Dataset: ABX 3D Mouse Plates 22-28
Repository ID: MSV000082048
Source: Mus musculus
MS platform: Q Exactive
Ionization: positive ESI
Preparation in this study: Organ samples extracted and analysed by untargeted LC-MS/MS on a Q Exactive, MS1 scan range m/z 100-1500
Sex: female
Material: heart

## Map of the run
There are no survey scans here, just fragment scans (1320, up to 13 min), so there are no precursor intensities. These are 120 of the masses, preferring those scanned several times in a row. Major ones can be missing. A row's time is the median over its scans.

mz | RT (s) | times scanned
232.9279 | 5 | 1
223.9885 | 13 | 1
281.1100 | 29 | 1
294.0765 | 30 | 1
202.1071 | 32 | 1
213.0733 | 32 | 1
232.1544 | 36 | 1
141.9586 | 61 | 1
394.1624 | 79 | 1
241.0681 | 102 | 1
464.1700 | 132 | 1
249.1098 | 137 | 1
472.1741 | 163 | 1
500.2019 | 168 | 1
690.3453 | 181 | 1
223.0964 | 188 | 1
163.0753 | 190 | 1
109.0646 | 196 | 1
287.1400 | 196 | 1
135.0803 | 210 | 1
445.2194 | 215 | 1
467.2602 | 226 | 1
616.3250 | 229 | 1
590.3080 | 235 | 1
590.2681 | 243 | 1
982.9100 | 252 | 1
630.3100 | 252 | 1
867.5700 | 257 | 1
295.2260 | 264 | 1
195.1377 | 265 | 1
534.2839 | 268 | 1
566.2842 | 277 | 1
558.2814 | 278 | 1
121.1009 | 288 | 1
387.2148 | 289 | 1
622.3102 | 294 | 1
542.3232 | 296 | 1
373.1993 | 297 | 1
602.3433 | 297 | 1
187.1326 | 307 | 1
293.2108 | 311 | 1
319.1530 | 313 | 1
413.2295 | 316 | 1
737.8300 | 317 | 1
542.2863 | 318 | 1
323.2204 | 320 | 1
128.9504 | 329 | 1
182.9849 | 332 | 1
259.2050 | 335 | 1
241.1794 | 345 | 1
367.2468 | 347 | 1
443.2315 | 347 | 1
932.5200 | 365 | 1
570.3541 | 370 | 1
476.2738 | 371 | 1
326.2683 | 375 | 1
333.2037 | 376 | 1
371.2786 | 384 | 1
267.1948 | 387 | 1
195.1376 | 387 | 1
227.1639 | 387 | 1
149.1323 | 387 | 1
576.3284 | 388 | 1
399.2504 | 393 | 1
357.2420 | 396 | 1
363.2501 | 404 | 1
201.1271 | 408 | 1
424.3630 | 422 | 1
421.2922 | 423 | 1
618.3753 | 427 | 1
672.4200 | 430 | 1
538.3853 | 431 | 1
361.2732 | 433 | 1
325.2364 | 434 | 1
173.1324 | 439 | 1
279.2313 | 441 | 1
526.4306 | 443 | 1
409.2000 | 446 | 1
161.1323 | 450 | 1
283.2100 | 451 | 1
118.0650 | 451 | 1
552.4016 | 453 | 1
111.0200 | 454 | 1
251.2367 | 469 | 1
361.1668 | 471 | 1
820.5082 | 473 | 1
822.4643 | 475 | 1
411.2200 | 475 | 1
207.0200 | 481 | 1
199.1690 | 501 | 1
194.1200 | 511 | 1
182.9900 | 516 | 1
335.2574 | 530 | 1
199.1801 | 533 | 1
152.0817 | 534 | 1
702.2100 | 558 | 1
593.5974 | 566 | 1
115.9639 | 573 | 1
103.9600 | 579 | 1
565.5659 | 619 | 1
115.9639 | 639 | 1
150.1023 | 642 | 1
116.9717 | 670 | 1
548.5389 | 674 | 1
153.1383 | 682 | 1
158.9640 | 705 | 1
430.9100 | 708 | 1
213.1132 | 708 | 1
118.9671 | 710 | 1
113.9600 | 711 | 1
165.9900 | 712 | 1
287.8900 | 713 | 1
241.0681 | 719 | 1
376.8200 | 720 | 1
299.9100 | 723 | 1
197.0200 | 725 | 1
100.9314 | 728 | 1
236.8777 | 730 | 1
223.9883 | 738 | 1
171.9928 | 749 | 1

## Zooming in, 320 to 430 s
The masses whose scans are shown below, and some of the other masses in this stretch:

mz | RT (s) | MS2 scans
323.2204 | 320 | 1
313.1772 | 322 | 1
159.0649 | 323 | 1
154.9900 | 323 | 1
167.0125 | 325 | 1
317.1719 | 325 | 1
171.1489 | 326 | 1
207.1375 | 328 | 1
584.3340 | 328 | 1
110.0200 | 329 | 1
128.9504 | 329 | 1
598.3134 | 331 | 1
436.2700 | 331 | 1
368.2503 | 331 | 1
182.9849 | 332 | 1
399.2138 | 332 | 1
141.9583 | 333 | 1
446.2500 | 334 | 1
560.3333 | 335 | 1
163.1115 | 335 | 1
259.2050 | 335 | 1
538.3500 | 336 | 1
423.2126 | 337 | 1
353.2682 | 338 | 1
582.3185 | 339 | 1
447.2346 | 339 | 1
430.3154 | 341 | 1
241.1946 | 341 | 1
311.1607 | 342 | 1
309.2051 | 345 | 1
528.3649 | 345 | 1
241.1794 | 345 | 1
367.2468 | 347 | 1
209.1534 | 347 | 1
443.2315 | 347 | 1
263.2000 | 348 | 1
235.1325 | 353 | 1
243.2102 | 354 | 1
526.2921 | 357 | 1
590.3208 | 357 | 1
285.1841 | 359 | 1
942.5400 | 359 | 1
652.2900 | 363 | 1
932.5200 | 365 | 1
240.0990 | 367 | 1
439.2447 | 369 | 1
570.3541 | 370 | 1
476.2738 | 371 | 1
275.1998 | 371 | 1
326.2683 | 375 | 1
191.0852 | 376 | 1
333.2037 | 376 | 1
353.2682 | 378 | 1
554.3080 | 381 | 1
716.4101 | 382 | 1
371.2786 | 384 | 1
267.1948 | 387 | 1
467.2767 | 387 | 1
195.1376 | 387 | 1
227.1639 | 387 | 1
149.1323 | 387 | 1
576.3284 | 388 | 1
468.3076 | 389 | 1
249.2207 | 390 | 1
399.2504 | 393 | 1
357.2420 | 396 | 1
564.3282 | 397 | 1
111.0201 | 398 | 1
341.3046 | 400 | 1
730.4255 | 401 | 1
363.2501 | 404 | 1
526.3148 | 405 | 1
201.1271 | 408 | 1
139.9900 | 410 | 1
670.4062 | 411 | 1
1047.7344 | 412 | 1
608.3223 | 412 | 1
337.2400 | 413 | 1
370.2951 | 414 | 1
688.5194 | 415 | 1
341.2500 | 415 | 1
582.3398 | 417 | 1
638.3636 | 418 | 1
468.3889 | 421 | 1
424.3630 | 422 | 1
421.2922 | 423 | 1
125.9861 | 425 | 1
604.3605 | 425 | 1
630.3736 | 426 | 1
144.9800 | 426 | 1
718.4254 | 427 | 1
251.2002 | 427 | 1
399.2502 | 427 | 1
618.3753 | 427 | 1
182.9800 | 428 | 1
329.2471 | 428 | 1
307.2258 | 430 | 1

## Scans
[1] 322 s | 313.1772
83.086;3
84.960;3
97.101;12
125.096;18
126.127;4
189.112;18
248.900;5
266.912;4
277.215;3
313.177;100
Ion formula C18H26NaO3+; adduct and structure open. This ion alone may not settle the call.

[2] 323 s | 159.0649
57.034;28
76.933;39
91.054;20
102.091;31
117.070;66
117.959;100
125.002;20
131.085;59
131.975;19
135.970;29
Ion formula probably C7H11O4+. This scan alone may not settle the call. Much of the strong signal is not assigned to this ion.

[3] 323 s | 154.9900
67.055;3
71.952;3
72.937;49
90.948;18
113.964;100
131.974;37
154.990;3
Likely inorganic or metal-containing ion.

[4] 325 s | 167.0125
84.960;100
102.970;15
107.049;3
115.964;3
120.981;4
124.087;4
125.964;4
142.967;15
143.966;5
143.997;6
Likely inorganic or metal-containing ion.

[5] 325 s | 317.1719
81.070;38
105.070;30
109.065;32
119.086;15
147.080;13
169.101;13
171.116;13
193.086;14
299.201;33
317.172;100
Ion formula probably C17H26NaO4+.
Peak formulas, by exact mass:
  317.172: C17H26NaO4+ precursor
  193.086: C11H13O3+
  171.116: C13H15+
  169.101: C13H13+
  147.080: C10H11O+
  119.086: C9H11+
  109.065: C7H9O+
  105.070: C8H9+
  81.070: C6H9+

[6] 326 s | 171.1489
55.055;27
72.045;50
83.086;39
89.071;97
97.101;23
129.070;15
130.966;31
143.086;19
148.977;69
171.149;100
[M+H]+ of C9H18N2O; a weak lead is 3-Cyclohexyl-1,1-dimethylurea, CN(C)C(=O)NC1CCCCC1 or something close to it.
Possible structures for C9H18N2O [M+H]+ (probability):
  3-Cyclohexyl-1,1-dimethylurea, CN(C)C(=O)NC1CCCCC1, p=0.23
  something else, p=0.77
Peak formulas, by exact mass:
  171.149: C9H19N2O+ precursor
  97.101: C7H13+ loss of C2H6N2O
  89.071: C3H9N2O+ loss of C6H10
  83.086: C6H11+ loss of C3H8N2O
  72.045: C3H6NO+ loss of C6H13N
  55.055: C4H7+

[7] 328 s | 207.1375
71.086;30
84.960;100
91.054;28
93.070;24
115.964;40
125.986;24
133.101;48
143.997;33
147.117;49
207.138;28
Ion formula probably C13H19O2+.
Peak formulas, by exact mass:
  207.138: C13H19O2+ precursor
  147.117: C11H15+ loss of C2H4O2
  133.101: C10H13+ loss of C3H6O2
  93.070: C7H9+
  91.054: C7H7+
  71.086: C5H11+

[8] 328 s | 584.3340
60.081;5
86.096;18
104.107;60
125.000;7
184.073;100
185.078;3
A weak lead: LPC 22:6;O, C30H50NO8P, [M+H]+.
Peak formulas, by exact mass:
  184.073: C5H15NO4P+
  125.000: C2H6O4P+
  104.107: C5H14NO+
  86.096: C5H12N+
  60.081: C3H10N+

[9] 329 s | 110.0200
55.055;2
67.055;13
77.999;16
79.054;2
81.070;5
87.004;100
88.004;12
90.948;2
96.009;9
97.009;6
Likely inorganic or metal-containing ion. This scan alone may not settle the call.

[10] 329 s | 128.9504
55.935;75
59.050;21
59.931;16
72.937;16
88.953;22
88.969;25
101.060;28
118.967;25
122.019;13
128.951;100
Likely inorganic or metal-containing ion.

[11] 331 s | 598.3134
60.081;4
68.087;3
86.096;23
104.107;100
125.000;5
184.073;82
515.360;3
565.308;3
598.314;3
Tentative formulas, best first: C30H49NO9P+, score 0.66; C32H49KNO7+, score 0.09. If right, neutral C30H48NO9P, [M+H]+. Under C30H49NO9P+: fragments: 184.073 C5H15NO4P+, 125.000 C2H6O4P+, 104.107 C5H14NO+, 86.096 C5H12N+.

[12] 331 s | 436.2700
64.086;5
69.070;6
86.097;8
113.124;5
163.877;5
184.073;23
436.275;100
By mass alone: 86.097 C5H12N+, 69.070 C5H9+. Tentative formulas, best first: C24H38NO6+, score 0.10.

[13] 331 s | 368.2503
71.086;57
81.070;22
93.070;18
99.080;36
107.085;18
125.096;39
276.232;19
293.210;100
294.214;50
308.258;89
Ion formula probably C21H35O5+. The selected precursor is its M+1 isotope peak.

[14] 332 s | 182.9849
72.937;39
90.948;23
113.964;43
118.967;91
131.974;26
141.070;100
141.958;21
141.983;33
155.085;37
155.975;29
Likely inorganic or metal-containing ion. This scan alone may not settle the call.

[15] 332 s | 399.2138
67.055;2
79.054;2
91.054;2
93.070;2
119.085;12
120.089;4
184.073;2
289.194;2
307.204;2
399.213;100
Ion C22H32NaO5+, likely [M+Na]+ of C22H32O5; structure open.
Peak formulas, by exact mass:
  399.213: C22H32NaO5+ precursor
  307.204: C20H28NaO+ loss of C2H4O4
  119.085: C9H11+
  93.070: C7H9+
  91.054: C7H7+
  79.054: C6H7+
  67.055: C5H7+

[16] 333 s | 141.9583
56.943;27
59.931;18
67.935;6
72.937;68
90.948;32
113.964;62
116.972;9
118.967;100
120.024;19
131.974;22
Likely inorganic or metal-containing ion.

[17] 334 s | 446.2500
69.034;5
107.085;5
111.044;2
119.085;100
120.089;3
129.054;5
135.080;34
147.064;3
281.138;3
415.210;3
By mass alone: 135.080 C9H11O+, 119.085 C9H11+, 107.085 C8H11+. Tentative formulas, best first: C23H37NNaO6+, score 0.10.

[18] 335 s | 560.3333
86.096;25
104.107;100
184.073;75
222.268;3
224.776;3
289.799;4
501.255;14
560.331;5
Ion formula probably C28H51NO8P+. This ion alone may not settle the call.
Peak formulas, by exact mass:
  560.331: C28H51NO8P+ precursor
  184.073: C5H15NO4P+
  104.107: C5H14NO+
  86.096: C5H12N+

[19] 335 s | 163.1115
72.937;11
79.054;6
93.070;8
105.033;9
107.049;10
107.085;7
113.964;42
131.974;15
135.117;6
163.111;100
Ion formula probably C11H15O+.

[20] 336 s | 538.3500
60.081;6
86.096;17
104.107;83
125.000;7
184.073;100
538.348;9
Lipid LPC 18:1;O (C26H52NO8P, [M+H]+); chains and positions are not fixed.
Peak formulas, by exact mass:
  538.348: C26H53NO8P+ precursor
  184.073: C5H15NO4P+
  125.000: C2H6O4P+
  104.107: C5H14NO+
  86.096: C5H12N+
  60.081: C3H10N+

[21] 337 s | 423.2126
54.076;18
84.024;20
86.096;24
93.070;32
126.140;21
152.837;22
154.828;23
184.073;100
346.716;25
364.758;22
By mass alone: 93.070 C7H9+, 86.096 C5H12N+.

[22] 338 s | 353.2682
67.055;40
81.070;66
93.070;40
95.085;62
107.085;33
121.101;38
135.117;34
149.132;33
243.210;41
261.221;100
A weak lead: MG 18:3, C21H36O4, [M+H]+.
Peak formulas, by exact mass:
  261.221: C18H29O+ loss of C3H8O3
  243.210: C18H27+
  149.132: C11H17+
  135.117: C10H15+
  121.101: C9H13+
  107.085: C8H11+
  95.085: C7H11+
  93.070: C7H9+
  81.070: C6H9+
  67.055: C5H7+

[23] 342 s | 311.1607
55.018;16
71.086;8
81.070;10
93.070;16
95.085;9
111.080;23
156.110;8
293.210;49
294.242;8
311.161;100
By mass alone: 111.080 C7H11O+, 95.085 C7H11+, 93.070 C7H9+, 81.070 C6H9+, 71.086 C5H11+, 55.018 C3H3O+.

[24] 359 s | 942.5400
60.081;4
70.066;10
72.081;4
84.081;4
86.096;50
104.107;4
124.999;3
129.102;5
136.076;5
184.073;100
By mass alone: 136.076 C8H10NO+, 129.102 C6H13N2O+, 86.096 C5H12N+, 70.066 C4H8N+.

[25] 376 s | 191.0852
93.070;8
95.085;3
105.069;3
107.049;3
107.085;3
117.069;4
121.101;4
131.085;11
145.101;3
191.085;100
Ion formula probably C15H11+.

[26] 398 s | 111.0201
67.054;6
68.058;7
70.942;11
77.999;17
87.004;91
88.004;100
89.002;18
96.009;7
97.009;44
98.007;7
Not annotated.

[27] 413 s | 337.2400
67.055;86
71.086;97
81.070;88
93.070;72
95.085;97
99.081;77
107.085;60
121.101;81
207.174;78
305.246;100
By mass alone: 121.101 C9H13+, 107.085 C8H11+, 99.081 C6H11O+, 95.085 C7H11+, 93.070 C7H9+, 81.070 C6H9+, 71.086 C5H11+, 67.055 C5H7+.

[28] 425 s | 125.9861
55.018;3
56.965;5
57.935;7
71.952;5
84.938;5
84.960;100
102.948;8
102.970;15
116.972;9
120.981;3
Likely inorganic or metal-containing ion.

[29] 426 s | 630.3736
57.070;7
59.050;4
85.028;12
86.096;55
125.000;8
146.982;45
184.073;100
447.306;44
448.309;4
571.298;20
Ion formula probably C30H58NNaO9P+. Class: Glycerophospholipids.
Peak formulas, by exact mass:
  447.306: C25H44NaO5+
  146.982: C2H5NaO4P+
  86.096: C5H12N+
  85.028: C4H5O2+
  59.050: C3H7O+
  57.070: C4H9+

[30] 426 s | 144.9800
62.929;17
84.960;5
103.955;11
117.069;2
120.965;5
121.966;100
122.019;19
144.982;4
Likely inorganic or metal-containing ion.

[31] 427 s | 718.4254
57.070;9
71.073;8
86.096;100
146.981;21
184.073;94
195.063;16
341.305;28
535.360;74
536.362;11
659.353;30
Ion formula probably C34H66NNaO11P+. Class: Glycerophospholipids.
Peak formulas, by exact mass:
  659.353: C31H57NaO11P+ loss of C3H9N
  535.360: C29H52NaO7+
  341.305: C21H41O3+
  195.063: C8H12NaO4+
  146.981: C2H5NaO4P+
  86.096: C5H12N+
  57.070: C4H9+

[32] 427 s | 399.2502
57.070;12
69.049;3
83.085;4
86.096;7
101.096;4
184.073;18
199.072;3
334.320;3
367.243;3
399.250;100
By mass alone: 101.096 C6H13O+, 86.096 C5H12N+, 83.085 C6H11+, 57.070 C4H9+.

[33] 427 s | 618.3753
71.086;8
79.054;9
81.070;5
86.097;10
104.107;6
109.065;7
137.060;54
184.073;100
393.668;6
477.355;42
Ion formula probably C31H57NO9P+. Class: Glycerophospholipids.
Peak formulas, by exact mass:
  184.073: C5H15NO4P+
  137.060: C8H9O2+
  109.065: C7H9O+
  104.107: C5H14NO+
  86.097: C5H12N+
  81.070: C6H9+
  79.054: C6H7+
  71.086: C5H11+

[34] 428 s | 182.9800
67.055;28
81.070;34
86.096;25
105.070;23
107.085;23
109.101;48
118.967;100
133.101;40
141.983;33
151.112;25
Likely inorganic or metal-containing ion. This scan alone may not settle the call.

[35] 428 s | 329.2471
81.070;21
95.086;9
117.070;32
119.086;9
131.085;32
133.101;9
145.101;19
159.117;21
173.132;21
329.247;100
Likely the lipid FA 22:5;O (C22H34O3, [M+H-H2O]+).
Peak formulas, by exact mass:
  329.247: C22H33O2+ precursor
  173.132: C13H17+
  159.117: C12H15+
  145.101: C11H13+
  133.101: C10H13+
  131.085: C10H11+
  119.086: C9H11+
  117.070: C9H9+
  95.086: C7H11+
  81.070: C6H9+

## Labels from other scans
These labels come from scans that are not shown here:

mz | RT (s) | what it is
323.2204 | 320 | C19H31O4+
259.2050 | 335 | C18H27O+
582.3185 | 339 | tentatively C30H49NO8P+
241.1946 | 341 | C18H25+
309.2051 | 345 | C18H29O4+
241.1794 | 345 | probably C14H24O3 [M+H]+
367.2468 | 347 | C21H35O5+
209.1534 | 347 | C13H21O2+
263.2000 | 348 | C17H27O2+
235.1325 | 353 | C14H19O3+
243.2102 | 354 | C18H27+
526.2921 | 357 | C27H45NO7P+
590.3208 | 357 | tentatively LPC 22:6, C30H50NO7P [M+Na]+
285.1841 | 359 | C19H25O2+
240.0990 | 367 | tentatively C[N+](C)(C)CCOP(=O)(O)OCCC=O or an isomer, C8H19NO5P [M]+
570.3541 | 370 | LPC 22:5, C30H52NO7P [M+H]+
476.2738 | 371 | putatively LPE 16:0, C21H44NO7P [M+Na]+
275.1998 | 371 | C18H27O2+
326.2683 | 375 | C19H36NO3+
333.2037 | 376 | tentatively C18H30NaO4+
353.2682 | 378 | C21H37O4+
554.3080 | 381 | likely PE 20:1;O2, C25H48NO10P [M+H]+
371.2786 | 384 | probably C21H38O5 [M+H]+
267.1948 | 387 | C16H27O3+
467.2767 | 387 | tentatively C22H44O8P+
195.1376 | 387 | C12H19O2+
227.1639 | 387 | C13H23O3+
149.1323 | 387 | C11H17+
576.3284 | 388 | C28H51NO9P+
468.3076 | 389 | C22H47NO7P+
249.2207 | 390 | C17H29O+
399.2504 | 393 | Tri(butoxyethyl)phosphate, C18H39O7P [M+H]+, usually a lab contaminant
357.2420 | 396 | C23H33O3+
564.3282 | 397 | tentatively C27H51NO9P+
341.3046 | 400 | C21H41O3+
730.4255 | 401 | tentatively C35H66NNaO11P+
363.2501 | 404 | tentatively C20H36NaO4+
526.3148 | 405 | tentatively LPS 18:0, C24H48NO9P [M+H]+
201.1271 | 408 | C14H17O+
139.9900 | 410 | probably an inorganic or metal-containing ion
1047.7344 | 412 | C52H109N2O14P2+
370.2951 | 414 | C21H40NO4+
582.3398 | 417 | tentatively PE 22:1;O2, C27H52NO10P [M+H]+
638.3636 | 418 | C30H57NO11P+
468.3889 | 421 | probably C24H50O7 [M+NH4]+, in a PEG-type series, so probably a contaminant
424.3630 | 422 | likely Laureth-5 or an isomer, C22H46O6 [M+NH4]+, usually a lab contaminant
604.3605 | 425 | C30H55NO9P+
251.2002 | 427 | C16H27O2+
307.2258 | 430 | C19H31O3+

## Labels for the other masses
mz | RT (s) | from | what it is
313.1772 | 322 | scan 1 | probably C18H26NaO3+
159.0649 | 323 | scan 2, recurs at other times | tentatively C7H11O4+ (the spectrum may be mixed) (perhaps background, or a peak's tail)
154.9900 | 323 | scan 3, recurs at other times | probably an inorganic or metal-containing ion (perhaps background, or a peak's tail)
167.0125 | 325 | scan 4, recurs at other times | probably an inorganic or metal-containing ion (perhaps background, or a peak's tail)
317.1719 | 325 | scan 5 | tentatively C17H26NaO4+
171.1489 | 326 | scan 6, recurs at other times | tentatively 3-Cyclohexyl-1,1-dimethylurea or an isomer, C9H18N2O [M+H]+ (perhaps background, or a peak's tail)
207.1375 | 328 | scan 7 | tentatively C13H19O2+
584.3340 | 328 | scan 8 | tentatively LPC 22:6;O, C30H50NO8P [M+H]+
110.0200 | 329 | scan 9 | probably an inorganic or metal-containing ion
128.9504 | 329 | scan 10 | probably an inorganic or metal-containing ion
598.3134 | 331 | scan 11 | unknown
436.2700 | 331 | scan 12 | unknown
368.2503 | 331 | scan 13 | perhaps an isotope peak of C21H35O5+
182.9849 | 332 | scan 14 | probably an inorganic or metal-containing ion
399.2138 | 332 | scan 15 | probably C22H32O5 [M+Na]+
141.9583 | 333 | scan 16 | probably an inorganic or metal-containing ion
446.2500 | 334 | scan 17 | unknown
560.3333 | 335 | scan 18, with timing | tentatively C28H51NO8P+, though it may just be [M+Na]+ of the molecule that gives 538.3500 (LPC 18:1;O)
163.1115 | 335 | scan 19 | tentatively C11H15O+
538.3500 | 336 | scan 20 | LPC 18:1;O, C26H52NO8P [M+H]+
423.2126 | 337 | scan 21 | unknown
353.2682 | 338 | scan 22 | tentatively MG 18:3, C21H36O4 [M+H]+
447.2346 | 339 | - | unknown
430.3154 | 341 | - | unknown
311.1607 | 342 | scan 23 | unknown
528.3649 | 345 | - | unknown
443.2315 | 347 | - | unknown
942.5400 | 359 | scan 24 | unknown
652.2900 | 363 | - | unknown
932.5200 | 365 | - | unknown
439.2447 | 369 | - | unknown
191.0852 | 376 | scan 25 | tentatively C15H11+
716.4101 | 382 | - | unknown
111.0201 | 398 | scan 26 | unknown
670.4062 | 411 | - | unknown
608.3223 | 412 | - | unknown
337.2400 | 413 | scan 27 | unknown
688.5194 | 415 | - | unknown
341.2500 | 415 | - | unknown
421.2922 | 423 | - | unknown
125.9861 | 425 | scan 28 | probably an inorganic or metal-containing ion
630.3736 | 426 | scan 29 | tentatively C30H58NNaO9P+
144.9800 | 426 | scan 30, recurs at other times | probably an inorganic or metal-containing ion (perhaps background, or a peak's tail)
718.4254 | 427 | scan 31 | tentatively C34H66NNaO11P+
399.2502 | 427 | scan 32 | unknown
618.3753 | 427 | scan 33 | tentatively C31H57NO9P+
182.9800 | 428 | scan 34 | probably an inorganic or metal-containing ion
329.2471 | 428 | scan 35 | likely FA 22:5;O, C22H34O3 [M+H-H2O]+